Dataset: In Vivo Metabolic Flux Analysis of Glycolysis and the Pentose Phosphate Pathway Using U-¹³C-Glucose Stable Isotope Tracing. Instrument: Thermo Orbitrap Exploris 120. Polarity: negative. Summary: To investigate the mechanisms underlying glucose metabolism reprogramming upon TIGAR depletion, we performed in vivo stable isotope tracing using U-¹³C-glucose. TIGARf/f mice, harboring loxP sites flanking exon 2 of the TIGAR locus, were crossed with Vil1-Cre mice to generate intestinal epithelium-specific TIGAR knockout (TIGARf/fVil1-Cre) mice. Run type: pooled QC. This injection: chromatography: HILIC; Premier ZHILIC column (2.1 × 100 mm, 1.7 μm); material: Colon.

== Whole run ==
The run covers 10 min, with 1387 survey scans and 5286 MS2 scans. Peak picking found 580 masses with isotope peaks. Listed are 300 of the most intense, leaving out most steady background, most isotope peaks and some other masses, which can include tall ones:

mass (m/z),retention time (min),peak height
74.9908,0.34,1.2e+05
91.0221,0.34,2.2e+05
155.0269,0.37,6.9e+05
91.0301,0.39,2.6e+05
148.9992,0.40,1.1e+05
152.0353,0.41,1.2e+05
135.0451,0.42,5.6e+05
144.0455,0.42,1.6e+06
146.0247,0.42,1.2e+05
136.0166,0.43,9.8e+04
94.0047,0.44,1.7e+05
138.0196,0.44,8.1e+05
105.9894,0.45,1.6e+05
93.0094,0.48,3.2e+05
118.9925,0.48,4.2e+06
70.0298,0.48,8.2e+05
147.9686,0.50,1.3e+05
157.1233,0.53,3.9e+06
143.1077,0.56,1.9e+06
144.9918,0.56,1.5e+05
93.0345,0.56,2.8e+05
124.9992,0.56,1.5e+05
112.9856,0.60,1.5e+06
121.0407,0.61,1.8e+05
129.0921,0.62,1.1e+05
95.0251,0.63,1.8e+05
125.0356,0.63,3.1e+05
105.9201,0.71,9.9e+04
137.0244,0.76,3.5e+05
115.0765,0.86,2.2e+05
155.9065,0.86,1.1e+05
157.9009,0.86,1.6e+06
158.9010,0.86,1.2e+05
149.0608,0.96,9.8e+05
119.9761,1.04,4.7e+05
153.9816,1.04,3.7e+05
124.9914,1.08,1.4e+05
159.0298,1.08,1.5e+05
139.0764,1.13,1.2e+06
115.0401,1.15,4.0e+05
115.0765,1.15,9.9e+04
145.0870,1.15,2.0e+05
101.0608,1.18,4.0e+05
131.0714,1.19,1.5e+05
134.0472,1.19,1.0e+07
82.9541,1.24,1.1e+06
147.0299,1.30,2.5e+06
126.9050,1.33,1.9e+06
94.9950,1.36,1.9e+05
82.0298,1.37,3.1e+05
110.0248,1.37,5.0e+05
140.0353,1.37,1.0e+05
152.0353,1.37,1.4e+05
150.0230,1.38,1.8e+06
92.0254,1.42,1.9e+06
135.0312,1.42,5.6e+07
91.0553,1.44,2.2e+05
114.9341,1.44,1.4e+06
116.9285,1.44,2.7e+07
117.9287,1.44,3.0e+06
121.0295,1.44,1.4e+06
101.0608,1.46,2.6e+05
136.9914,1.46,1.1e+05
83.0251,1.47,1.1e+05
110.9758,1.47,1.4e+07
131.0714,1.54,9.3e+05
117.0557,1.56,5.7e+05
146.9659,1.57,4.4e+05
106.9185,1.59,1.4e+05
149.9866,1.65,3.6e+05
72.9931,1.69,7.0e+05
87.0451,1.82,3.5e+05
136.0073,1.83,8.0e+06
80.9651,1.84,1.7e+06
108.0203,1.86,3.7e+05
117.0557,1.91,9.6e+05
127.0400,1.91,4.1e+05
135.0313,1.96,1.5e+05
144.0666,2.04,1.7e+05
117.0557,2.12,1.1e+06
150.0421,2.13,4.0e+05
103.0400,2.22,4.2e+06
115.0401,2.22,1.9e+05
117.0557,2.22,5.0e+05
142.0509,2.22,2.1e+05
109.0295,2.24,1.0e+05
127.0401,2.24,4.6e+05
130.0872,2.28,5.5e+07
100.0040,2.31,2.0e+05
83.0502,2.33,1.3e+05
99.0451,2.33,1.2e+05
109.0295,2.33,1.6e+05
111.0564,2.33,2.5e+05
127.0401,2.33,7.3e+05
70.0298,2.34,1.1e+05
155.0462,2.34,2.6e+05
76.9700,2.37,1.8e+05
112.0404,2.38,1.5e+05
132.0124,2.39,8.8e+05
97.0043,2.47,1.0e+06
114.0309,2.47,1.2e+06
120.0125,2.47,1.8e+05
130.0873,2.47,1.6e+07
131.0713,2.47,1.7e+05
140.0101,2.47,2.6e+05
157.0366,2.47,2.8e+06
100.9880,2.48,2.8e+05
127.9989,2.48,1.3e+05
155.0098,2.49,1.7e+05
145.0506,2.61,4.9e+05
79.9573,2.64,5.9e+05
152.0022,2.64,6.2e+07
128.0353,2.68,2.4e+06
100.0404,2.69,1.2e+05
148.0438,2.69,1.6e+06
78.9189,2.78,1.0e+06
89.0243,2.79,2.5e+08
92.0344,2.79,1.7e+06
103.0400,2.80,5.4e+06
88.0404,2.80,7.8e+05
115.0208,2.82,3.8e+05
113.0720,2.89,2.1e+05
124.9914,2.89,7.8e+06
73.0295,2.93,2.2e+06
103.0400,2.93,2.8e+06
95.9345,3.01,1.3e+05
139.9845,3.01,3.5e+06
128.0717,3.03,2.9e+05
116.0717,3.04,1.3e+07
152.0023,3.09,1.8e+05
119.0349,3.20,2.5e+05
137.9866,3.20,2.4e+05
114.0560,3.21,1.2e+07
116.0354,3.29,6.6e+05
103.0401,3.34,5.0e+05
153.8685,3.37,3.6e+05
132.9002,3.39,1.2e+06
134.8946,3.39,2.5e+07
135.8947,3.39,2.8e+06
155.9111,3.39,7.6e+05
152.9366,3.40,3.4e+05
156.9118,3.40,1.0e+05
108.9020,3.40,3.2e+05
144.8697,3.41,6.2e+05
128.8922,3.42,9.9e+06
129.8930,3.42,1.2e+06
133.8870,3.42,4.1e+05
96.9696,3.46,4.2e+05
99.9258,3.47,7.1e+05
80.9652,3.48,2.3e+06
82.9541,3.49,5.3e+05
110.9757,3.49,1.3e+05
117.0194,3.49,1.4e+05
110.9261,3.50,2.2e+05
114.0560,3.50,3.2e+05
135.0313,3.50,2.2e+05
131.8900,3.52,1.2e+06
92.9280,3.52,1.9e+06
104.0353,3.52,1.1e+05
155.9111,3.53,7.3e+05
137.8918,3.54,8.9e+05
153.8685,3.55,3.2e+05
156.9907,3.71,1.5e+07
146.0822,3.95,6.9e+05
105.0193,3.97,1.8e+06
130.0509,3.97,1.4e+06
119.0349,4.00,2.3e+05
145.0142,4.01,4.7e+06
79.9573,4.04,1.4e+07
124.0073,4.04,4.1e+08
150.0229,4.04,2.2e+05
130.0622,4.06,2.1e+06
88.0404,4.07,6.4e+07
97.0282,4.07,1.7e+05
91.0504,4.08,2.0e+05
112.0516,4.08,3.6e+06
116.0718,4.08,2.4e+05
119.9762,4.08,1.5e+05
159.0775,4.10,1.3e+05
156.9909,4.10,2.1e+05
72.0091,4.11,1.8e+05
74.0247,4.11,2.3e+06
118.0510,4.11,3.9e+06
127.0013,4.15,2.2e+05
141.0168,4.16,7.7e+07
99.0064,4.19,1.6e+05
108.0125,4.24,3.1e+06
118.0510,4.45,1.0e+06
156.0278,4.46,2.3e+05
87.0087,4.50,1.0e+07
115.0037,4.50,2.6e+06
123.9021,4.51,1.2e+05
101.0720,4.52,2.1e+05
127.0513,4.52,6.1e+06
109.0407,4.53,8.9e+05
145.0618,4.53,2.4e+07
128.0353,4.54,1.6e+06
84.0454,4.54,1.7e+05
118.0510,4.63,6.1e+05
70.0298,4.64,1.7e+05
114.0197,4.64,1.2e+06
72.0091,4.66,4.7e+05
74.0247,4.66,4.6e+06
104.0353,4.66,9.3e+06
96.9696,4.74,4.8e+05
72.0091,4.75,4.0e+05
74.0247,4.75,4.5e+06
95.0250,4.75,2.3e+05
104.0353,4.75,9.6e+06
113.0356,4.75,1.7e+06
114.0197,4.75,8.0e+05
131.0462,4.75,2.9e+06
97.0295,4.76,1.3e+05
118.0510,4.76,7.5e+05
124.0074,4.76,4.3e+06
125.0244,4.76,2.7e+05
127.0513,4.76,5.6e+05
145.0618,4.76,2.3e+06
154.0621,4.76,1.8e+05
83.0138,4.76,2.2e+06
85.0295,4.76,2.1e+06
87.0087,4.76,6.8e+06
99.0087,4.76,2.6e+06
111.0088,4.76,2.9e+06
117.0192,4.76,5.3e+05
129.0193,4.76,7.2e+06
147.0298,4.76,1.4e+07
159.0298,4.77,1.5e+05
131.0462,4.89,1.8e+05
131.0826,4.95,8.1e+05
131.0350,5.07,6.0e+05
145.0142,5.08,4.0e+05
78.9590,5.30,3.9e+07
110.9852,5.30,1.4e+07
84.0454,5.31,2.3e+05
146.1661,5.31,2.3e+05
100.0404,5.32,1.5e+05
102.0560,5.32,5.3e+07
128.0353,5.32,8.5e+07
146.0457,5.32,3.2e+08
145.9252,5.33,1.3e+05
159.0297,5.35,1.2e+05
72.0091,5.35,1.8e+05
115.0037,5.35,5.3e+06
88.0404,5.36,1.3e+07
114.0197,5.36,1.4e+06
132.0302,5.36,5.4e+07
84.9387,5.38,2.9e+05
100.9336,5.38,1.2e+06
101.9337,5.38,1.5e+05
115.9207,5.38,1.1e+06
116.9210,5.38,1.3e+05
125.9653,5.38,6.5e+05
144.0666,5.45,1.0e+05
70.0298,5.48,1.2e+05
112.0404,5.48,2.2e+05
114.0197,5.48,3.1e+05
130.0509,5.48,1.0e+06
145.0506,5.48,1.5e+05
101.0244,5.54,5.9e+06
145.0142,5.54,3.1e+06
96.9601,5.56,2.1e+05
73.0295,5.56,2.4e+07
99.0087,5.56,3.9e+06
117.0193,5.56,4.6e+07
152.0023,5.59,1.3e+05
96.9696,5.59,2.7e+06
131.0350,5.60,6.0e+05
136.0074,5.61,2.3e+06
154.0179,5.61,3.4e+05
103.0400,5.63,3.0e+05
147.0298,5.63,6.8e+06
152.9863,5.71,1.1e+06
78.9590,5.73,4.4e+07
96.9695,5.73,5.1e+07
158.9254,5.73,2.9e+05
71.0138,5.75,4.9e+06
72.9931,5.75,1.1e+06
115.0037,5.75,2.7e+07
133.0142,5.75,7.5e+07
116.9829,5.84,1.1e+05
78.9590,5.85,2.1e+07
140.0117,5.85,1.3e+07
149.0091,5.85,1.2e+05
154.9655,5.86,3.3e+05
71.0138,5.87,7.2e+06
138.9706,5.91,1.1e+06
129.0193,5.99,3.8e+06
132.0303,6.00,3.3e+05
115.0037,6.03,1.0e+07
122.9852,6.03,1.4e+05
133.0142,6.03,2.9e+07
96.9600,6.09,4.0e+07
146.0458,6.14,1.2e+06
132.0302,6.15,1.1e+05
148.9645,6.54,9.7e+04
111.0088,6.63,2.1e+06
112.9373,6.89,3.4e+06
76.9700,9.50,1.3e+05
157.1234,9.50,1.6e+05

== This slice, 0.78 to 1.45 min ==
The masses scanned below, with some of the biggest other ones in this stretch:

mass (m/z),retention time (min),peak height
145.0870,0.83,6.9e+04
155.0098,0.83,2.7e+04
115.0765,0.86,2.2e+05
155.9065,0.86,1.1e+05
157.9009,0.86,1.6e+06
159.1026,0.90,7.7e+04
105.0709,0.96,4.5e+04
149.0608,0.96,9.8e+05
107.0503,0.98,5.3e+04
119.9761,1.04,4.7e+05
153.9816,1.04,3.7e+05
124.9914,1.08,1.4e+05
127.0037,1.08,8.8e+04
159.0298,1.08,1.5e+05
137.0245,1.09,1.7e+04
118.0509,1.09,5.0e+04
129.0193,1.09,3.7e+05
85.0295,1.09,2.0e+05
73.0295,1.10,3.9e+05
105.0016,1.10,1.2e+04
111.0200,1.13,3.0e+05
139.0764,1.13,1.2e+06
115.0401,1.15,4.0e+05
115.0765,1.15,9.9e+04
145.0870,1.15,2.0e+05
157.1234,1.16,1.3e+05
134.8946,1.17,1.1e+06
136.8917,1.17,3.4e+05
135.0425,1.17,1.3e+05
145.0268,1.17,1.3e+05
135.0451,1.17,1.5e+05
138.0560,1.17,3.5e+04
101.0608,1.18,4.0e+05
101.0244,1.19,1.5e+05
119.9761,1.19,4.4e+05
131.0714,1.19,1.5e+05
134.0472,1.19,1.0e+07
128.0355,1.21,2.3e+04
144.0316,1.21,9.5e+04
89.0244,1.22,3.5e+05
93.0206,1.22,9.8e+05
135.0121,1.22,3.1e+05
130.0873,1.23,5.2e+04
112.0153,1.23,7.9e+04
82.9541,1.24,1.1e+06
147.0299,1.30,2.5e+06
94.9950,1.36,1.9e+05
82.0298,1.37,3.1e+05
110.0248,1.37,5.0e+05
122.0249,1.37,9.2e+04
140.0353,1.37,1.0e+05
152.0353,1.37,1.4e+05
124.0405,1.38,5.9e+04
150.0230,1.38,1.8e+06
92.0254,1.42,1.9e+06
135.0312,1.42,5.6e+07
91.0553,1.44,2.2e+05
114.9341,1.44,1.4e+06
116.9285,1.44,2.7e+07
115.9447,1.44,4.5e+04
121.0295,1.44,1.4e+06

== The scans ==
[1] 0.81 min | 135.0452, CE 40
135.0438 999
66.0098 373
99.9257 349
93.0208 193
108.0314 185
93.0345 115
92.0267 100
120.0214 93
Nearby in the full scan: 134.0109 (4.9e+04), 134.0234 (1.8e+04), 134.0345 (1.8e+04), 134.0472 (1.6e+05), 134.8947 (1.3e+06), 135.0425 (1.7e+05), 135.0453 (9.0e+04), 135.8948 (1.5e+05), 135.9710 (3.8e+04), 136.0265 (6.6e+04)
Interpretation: C8H7O2-; most likely C8H8O2 as [M-H]-. No structure assigned. The spectrum may be mixed.

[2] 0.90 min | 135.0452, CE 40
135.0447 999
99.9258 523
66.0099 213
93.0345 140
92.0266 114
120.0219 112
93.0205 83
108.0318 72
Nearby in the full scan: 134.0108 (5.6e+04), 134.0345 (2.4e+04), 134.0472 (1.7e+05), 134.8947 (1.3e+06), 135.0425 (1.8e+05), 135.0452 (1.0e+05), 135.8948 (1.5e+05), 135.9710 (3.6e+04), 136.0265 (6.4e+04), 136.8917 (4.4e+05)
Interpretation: C8H7O2-; most likely C8H8O2 as [M-H]-. No structure assigned. The spectrum may be mixed.

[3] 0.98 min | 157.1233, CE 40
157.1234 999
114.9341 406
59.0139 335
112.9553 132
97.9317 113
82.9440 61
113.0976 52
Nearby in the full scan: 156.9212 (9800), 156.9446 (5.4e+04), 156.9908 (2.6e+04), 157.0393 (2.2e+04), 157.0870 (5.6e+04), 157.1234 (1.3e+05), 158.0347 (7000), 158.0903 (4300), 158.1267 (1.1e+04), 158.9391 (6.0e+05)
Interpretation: Assigned product ions: 113.0976 C7H13O-, 59.0139 C2H3O2-. C9H17O2-; most likely C9H18O2 as [M-H]-. No structure assigned. The spectrum may be mixed.

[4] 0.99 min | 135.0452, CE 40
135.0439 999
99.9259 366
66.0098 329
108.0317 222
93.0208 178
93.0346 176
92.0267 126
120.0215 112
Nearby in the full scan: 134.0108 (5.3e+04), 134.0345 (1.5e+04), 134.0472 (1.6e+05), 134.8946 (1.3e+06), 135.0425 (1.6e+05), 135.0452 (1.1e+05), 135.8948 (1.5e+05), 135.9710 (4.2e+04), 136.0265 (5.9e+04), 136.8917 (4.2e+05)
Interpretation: C8H7O2-; most likely C8H8O2 as [M-H]-. No structure assigned. The spectrum may be mixed.

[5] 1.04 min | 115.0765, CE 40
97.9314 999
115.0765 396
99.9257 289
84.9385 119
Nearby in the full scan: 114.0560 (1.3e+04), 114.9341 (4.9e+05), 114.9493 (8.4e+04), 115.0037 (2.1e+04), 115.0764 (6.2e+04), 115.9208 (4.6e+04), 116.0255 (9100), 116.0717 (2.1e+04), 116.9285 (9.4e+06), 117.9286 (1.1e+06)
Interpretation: Best ion formula, uncertain: C6H11O2-. The spectrum may be mixed.

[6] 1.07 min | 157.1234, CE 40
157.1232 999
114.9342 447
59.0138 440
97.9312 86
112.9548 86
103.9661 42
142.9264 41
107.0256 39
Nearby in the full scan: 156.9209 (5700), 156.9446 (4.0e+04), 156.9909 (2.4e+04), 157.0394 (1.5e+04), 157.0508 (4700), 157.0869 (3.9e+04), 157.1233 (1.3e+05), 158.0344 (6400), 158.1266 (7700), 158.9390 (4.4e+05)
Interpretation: C9H17O2-; most likely C9H18O2 as [M-H]-. No structure assigned. The spectrum may be mixed.

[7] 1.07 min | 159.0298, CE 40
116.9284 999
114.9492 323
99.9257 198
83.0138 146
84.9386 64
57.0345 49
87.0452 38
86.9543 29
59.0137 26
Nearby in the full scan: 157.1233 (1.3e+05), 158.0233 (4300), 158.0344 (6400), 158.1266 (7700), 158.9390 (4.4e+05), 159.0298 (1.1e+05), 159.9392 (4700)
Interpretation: C6H7O5-; most likely C6H8O5 as [M-H]-. No structure assigned. Much of the strong signal is not assigned to this ion. The spectrum may be mixed.

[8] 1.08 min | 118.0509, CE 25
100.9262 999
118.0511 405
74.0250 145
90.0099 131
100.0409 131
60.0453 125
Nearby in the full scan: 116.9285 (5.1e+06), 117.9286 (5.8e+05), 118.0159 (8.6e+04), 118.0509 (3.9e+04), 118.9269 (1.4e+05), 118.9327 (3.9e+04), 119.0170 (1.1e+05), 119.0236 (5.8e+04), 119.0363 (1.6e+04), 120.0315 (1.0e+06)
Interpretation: The ion is C4H8NO3-. The spectrum may be mixed.

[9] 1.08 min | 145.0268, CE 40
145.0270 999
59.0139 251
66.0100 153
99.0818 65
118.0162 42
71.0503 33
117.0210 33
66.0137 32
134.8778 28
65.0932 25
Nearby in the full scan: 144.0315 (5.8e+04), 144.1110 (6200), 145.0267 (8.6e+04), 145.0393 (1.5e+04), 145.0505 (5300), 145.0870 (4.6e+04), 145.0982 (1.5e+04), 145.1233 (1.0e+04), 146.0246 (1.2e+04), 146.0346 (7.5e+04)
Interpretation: Best ion formula, uncertain: C5HN6-. A better scan would help confirm this. The spectrum may be mixed.

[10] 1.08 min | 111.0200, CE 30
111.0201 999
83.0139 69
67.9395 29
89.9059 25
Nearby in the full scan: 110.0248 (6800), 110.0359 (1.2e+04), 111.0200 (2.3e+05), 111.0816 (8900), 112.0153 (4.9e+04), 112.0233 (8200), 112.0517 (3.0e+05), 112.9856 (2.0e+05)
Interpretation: C4H3N2O2-; most likely C4H4N2O2 as [M-H]-. No structure assigned.

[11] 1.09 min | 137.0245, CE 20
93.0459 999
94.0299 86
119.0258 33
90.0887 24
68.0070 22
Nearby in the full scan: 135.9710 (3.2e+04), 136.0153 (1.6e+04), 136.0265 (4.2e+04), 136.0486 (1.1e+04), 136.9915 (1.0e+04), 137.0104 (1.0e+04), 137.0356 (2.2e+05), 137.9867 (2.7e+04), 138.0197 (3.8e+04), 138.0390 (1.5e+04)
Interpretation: Unknown. The spectrum may be mixed.

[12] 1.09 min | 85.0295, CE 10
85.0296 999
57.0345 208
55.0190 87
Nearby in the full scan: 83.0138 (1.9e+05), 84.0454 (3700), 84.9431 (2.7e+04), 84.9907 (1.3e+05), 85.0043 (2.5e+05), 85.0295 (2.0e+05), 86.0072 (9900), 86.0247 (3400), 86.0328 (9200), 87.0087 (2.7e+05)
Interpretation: Peaks explained: 57.0345 C3H5O-, 55.0190 C3H3O-. [M-H]- of C4H6O2; best candidate, uncertain: Methacrylic acid, C=C(C)C(=O)O. The spectrum may be mixed.
Structure candidates for C4H6O2 [M-H]-, most likely first:
- Methacrylic acid, C=C(C)C(=O)O, p=0.53
- Crotonic acid, CC=CC(=O)O, p=0.14
- none of these, p=0.33

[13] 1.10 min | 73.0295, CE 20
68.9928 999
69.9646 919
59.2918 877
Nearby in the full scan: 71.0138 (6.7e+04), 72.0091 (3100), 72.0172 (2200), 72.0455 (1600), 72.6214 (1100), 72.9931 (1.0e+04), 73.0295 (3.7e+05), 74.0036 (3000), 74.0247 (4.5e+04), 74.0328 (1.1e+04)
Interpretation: The ion is C3H5O2-. May be an in-source fragment. Much of the strong signal is not assigned to this ion.

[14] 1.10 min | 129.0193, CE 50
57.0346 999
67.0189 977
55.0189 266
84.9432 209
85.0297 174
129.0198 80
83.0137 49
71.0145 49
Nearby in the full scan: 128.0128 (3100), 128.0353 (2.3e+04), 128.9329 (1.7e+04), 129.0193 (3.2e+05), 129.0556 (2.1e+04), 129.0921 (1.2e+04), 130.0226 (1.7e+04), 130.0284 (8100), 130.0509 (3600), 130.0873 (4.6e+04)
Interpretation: The ion is C5H5O4-.

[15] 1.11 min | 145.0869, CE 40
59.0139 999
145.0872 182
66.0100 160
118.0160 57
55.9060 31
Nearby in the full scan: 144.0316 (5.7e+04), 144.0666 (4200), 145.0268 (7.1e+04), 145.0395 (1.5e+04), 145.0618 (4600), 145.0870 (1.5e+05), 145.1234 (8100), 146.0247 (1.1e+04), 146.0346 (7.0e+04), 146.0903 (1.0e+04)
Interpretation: C7H13O3-; most likely C7H14O3 as [M-H]-. No structure assigned.

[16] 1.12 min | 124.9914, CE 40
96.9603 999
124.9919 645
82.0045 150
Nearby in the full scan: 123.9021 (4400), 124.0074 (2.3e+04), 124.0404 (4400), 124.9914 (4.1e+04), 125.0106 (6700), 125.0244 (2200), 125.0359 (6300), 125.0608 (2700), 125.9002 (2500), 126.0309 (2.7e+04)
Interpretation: Likely Ethyl sulfate, CCOS(=O)(=O)O (C2H6O4S, [M-H]-). Class: Organic sulfuric acids and derivatives. A better scan would help confirm this.
Structure candidates for C2H6O4S [M-H]-, most likely first:
- Ethyl sulfate, CCOS(=O)(=O)O, p=0.82
- none of these, p=0.18

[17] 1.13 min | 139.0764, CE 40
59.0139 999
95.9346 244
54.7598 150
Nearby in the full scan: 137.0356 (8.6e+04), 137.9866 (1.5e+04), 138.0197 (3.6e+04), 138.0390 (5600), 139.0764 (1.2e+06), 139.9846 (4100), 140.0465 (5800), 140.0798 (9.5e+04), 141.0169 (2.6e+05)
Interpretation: The ion is C8H11O2-. This ion alone may not settle the call.

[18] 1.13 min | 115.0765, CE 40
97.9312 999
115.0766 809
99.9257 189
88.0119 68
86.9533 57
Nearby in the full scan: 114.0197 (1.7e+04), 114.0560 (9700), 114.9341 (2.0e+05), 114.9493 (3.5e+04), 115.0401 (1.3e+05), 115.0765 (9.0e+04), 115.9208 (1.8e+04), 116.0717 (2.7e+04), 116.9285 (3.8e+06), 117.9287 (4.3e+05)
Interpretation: Best ion formula, uncertain: C6H11O2-. The spectrum may be mixed.

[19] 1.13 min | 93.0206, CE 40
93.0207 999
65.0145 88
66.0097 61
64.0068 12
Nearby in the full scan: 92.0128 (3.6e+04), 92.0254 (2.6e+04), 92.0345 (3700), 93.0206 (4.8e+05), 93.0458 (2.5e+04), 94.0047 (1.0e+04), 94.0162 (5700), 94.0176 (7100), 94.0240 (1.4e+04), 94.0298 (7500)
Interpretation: C3HN4-; most likely C3H2N4 as [M-H]-. No structure assigned.

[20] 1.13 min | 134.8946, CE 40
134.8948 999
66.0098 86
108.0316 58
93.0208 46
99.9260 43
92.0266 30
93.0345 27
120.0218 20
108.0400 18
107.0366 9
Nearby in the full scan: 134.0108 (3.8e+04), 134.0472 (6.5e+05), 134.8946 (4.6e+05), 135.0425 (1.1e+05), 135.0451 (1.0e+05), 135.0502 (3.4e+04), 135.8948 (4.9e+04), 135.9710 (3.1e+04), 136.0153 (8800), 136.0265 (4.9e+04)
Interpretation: Not annotated.

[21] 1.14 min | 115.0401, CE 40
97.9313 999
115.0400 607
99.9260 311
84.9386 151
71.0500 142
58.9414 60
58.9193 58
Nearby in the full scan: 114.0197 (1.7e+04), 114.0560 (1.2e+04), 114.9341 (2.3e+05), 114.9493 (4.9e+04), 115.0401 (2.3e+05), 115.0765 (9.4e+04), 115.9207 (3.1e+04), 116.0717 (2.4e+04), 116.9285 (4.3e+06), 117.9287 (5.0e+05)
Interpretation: The ion is C5H7O3-. The spectrum may be mixed.

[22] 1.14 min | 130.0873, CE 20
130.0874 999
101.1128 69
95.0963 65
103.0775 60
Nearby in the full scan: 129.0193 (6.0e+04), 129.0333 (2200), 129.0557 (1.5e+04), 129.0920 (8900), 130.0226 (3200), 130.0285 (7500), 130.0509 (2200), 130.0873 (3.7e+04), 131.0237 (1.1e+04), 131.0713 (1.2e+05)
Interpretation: Best ion formula, uncertain: C6H12NO2-.

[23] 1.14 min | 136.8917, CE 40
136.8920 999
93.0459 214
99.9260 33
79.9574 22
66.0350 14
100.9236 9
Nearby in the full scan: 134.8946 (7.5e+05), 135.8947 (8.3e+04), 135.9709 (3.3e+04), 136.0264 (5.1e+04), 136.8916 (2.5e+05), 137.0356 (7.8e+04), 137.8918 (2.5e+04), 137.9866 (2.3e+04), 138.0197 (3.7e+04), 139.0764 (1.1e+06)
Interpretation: Unassigned.

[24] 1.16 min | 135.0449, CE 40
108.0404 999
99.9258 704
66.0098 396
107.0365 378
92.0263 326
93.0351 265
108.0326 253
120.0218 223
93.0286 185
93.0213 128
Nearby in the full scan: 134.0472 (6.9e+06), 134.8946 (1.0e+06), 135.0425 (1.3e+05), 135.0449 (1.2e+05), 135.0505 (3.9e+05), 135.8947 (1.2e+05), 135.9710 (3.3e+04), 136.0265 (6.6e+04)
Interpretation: The ion is C8H7O2-. A better scan would help confirm this. The spectrum may be mixed.

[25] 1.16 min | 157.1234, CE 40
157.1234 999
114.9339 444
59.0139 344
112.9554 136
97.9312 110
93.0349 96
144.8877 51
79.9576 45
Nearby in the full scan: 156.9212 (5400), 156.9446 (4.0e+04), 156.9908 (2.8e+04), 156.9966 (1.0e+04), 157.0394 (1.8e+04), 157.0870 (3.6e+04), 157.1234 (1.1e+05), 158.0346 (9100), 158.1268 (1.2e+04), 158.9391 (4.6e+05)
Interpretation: C9H17O2-; most likely C9H18O2 as [M-H]-. No structure assigned. The spectrum may be mixed.

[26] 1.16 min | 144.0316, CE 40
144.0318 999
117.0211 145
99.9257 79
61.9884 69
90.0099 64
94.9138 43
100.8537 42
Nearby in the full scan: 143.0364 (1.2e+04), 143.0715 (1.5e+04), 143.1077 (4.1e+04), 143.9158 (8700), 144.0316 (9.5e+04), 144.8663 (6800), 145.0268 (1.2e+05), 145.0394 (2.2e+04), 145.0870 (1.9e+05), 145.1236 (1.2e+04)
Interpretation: Best ion formula, uncertain: C6H2N5-.

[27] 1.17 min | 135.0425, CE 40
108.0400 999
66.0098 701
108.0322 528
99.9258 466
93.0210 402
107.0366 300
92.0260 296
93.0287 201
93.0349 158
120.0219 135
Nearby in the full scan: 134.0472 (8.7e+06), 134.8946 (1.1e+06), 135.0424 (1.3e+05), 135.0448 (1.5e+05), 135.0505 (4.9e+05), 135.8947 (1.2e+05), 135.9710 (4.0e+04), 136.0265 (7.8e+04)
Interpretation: C4H3N6-; most likely C4H4N6 as [M-H]-. No structure assigned. The spectrum may be mixed.

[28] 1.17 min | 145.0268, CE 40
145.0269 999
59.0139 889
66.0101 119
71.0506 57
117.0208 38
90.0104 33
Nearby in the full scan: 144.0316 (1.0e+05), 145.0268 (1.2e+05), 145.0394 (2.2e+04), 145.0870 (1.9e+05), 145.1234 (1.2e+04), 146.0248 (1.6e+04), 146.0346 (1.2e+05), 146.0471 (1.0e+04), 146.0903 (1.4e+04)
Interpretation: The ion is C5HN6-. A better scan would help confirm this. The spectrum may be mixed.

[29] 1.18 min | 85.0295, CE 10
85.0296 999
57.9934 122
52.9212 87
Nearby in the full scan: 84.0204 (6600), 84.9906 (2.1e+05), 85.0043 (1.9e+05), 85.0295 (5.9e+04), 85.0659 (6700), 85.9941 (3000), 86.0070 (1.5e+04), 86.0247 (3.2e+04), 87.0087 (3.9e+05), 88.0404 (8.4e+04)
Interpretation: The ion is C4H5O2-. A better scan would help confirm this. The spectrum may be mixed.

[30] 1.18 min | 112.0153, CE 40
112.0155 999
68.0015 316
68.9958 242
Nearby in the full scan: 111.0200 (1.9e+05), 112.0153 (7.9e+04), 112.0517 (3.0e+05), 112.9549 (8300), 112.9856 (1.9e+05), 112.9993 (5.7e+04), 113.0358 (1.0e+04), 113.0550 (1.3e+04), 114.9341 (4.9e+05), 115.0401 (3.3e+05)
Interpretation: C3H2N3O2-; most likely C3H3N3O2 as [M-H]-. No structure assigned. The spectrum may be mixed.

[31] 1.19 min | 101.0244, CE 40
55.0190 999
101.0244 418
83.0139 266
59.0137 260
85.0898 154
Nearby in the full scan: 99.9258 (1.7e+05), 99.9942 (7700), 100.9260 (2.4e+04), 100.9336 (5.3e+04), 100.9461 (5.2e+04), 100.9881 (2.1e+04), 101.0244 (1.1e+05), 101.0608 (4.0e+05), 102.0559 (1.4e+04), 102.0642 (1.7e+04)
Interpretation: The ion is C4H5O3-.

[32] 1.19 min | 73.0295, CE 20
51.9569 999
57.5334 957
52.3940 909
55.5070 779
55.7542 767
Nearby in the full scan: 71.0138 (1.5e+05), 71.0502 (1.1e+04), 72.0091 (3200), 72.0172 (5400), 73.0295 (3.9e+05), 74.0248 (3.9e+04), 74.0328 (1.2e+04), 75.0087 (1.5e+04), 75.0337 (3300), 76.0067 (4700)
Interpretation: The ion is C3H5O2-. May be an in-source fragment. Much of the strong signal is not assigned to this ion.

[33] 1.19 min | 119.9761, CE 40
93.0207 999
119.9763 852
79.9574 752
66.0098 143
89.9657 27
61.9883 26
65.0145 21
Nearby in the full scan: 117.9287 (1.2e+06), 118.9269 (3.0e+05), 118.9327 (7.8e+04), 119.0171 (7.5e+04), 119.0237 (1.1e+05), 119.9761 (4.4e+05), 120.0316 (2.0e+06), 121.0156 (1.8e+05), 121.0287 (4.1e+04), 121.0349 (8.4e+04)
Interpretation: C2H2NO3S-; most likely C2H3NO3S as [M-H]-. No structure assigned. The spectrum may be mixed.

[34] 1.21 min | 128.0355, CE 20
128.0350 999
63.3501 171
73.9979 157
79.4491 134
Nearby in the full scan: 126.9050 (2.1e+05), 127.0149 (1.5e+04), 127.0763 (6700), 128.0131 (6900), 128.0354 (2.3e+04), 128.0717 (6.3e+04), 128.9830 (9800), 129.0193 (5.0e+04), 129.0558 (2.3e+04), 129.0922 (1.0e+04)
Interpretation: Best ion formula, uncertain: C5H6NO3-. A better scan would help confirm this. The spectrum may be mixed.

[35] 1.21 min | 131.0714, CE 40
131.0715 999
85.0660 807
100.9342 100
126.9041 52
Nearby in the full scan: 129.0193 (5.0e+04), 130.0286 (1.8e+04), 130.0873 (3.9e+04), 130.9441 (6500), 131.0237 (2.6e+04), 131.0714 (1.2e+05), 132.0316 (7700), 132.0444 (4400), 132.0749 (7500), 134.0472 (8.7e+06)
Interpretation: The ion is C6H11O3-.

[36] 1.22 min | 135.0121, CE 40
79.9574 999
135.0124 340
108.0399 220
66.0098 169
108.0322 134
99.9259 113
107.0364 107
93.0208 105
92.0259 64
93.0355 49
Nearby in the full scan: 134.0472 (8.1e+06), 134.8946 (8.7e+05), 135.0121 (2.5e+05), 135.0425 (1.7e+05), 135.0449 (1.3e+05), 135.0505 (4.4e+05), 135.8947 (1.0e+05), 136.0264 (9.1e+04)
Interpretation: C4H7O3S-; most likely C4H8O3S as [M-H]-. No structure assigned. The spectrum may be mixed.
Structure candidates for C4H8O3S [M-H]-, most likely first:
- 2-Methylprop-2-ene-1-sulfonic acid, C=C(C)CS(=O)(=O)O, p=0.26
- but-2-ene-1-sulfonic acid, CC=CCS(=O)(=O)O, p=0.09
- cyclopropylmethanesulfonic acid, O=S(=O)(O)CC1CC1, p=0.04
- none of these, p=0.61

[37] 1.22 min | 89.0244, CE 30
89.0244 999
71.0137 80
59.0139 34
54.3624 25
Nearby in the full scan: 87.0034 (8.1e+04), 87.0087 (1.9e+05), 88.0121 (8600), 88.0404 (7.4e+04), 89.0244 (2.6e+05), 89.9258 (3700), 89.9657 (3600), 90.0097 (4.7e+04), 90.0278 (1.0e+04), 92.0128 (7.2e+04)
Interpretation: [M-H]- of C3H6O3; a weak lead is Glyceraldehyde, O=CC(O)CO or something close to it.

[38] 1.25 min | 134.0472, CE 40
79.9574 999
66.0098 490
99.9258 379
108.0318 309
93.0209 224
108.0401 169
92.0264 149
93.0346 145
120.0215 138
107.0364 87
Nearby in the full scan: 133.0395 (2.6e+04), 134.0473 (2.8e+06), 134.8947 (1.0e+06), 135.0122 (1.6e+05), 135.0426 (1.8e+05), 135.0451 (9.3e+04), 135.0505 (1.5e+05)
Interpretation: C5H4N5-; most likely C5H5N5 as [M-H]-. No structure assigned. Much of the strong signal is not assigned to this ion.

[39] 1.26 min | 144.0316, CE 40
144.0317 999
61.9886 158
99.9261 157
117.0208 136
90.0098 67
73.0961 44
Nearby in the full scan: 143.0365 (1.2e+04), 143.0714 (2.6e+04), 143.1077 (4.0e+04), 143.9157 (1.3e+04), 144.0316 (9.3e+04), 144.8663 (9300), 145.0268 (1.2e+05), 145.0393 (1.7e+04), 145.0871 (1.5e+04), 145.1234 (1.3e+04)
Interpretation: Best ion formula, uncertain: C6H2N5-.

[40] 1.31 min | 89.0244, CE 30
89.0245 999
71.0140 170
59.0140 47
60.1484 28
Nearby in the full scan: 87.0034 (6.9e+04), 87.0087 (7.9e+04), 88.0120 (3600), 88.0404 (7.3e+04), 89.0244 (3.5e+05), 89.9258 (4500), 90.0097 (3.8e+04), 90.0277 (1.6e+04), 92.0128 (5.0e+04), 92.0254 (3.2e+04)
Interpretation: [M-H]- of C3H6O3; a weak lead is Glyceraldehyde, O=CC(O)CO or something close to it.

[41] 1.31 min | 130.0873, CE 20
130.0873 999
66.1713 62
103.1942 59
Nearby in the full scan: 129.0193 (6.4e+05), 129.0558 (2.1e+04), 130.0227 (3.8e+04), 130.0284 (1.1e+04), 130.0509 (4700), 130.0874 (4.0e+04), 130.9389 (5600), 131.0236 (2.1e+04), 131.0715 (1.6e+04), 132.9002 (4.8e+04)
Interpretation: Best ion formula, uncertain: C6H12NO2-. A better scan would help confirm this. The spectrum may be mixed.

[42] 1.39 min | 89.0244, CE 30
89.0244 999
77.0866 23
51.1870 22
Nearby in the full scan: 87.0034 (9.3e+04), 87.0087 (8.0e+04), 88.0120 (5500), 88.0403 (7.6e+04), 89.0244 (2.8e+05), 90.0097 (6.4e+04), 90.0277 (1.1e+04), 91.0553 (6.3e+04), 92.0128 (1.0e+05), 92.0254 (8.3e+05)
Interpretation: The ion is C3H5O3-. A better scan would help confirm this.

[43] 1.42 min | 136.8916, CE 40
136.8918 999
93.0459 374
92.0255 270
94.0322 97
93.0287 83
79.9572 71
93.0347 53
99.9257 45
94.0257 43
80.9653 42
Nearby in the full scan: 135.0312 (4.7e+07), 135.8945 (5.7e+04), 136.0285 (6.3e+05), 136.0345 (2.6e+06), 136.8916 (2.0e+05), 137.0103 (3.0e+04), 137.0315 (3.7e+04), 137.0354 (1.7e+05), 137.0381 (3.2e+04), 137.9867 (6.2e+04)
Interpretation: No confident match or formula. The spectrum may be mixed.

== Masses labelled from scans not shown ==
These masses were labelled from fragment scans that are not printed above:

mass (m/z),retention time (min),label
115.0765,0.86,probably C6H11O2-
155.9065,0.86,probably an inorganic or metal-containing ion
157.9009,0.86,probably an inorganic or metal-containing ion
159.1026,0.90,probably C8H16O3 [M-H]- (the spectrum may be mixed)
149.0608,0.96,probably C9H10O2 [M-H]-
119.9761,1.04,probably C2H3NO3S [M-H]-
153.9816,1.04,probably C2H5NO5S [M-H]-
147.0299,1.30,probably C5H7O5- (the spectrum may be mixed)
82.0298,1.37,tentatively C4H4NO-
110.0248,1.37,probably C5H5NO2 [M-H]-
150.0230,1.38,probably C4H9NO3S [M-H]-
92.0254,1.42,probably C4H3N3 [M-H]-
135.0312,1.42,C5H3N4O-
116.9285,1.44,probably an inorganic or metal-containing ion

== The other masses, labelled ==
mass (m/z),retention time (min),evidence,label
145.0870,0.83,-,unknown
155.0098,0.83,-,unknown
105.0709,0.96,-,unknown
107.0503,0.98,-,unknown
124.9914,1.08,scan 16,"likely Ethyl sulfate, C2H6O4S [M-H]-"
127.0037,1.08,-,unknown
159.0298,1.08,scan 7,probably C6H8O5 [M-H]- (the spectrum may be mixed)
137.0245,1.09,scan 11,unknown
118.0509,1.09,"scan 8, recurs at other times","probably C4H8NO3- (the spectrum may be mixed) (perhaps background, or a peak's tail)"
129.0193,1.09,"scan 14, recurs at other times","C5H5O4- (perhaps background, or a peak's tail)"
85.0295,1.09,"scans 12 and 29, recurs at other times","tentatively Methacrylic acid, C4H6O2 [M-H]- (the spectrum may be mixed), usually a lab contaminant (perhaps background, or a peak's tail)"
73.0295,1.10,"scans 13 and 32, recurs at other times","probably C3H5O2- (the spectrum may be mixed) (perhaps background, or a peak's tail)"
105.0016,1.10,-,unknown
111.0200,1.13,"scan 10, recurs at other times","probably C4H4N2O2 [M-H]- (perhaps background, or a peak's tail)"
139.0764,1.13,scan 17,probably C8H11O2-
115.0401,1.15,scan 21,probably C5H7O3- (the spectrum may be mixed)
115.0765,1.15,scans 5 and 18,tentatively C6H11O2- (the spectrum may be mixed)
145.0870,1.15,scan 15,probably C7H14O3 [M-H]-
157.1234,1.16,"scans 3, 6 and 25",probably C9H18O2 [M-H]- (the spectrum may be mixed)
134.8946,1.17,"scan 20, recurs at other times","unknown (perhaps background, or a peak's tail)"
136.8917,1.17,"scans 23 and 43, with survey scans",probably an isotope peak of 134.8946
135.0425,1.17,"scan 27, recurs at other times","probably C4H4N6 [M-H]- (the spectrum may be mixed) (perhaps background, or a peak's tail)"
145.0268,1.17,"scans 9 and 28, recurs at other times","tentatively C5HN6- (the spectrum may be mixed) (perhaps background, or a peak's tail)"
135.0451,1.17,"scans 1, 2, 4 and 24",probably C8H8O2 [M-H]- (the spectrum may be mixed)
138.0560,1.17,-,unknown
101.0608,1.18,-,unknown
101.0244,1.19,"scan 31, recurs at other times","C4H5O3- (perhaps background, or a peak's tail)"
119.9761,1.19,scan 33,probably C2H3NO3S [M-H]- (the spectrum may be mixed)
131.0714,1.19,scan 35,C6H11O3-
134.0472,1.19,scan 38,probably C5H5N5 [M-H]- (the spectrum may be mixed)
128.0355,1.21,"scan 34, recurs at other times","tentatively C5H6NO3- (the spectrum may be mixed) (perhaps background, or a peak's tail)"
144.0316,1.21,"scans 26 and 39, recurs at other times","tentatively C6H2N5- (perhaps background, or a peak's tail)"
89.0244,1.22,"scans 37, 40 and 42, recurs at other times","tentatively Glyceraldehyde or an isomer, C3H6O3 [M-H]- (perhaps background, or a peak's tail)"
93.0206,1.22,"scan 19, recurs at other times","probably C3H2N4 [M-H]- (perhaps background, or a peak's tail)"
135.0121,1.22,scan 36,probably C4H8O3S [M-H]- (the spectrum may be mixed)
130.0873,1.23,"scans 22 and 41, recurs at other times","tentatively C6H12NO2- (perhaps background, or a peak's tail)"
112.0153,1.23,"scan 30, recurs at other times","probably C3H3N3O2 [M-H]- (the spectrum may be mixed) (perhaps background, or a peak's tail)"
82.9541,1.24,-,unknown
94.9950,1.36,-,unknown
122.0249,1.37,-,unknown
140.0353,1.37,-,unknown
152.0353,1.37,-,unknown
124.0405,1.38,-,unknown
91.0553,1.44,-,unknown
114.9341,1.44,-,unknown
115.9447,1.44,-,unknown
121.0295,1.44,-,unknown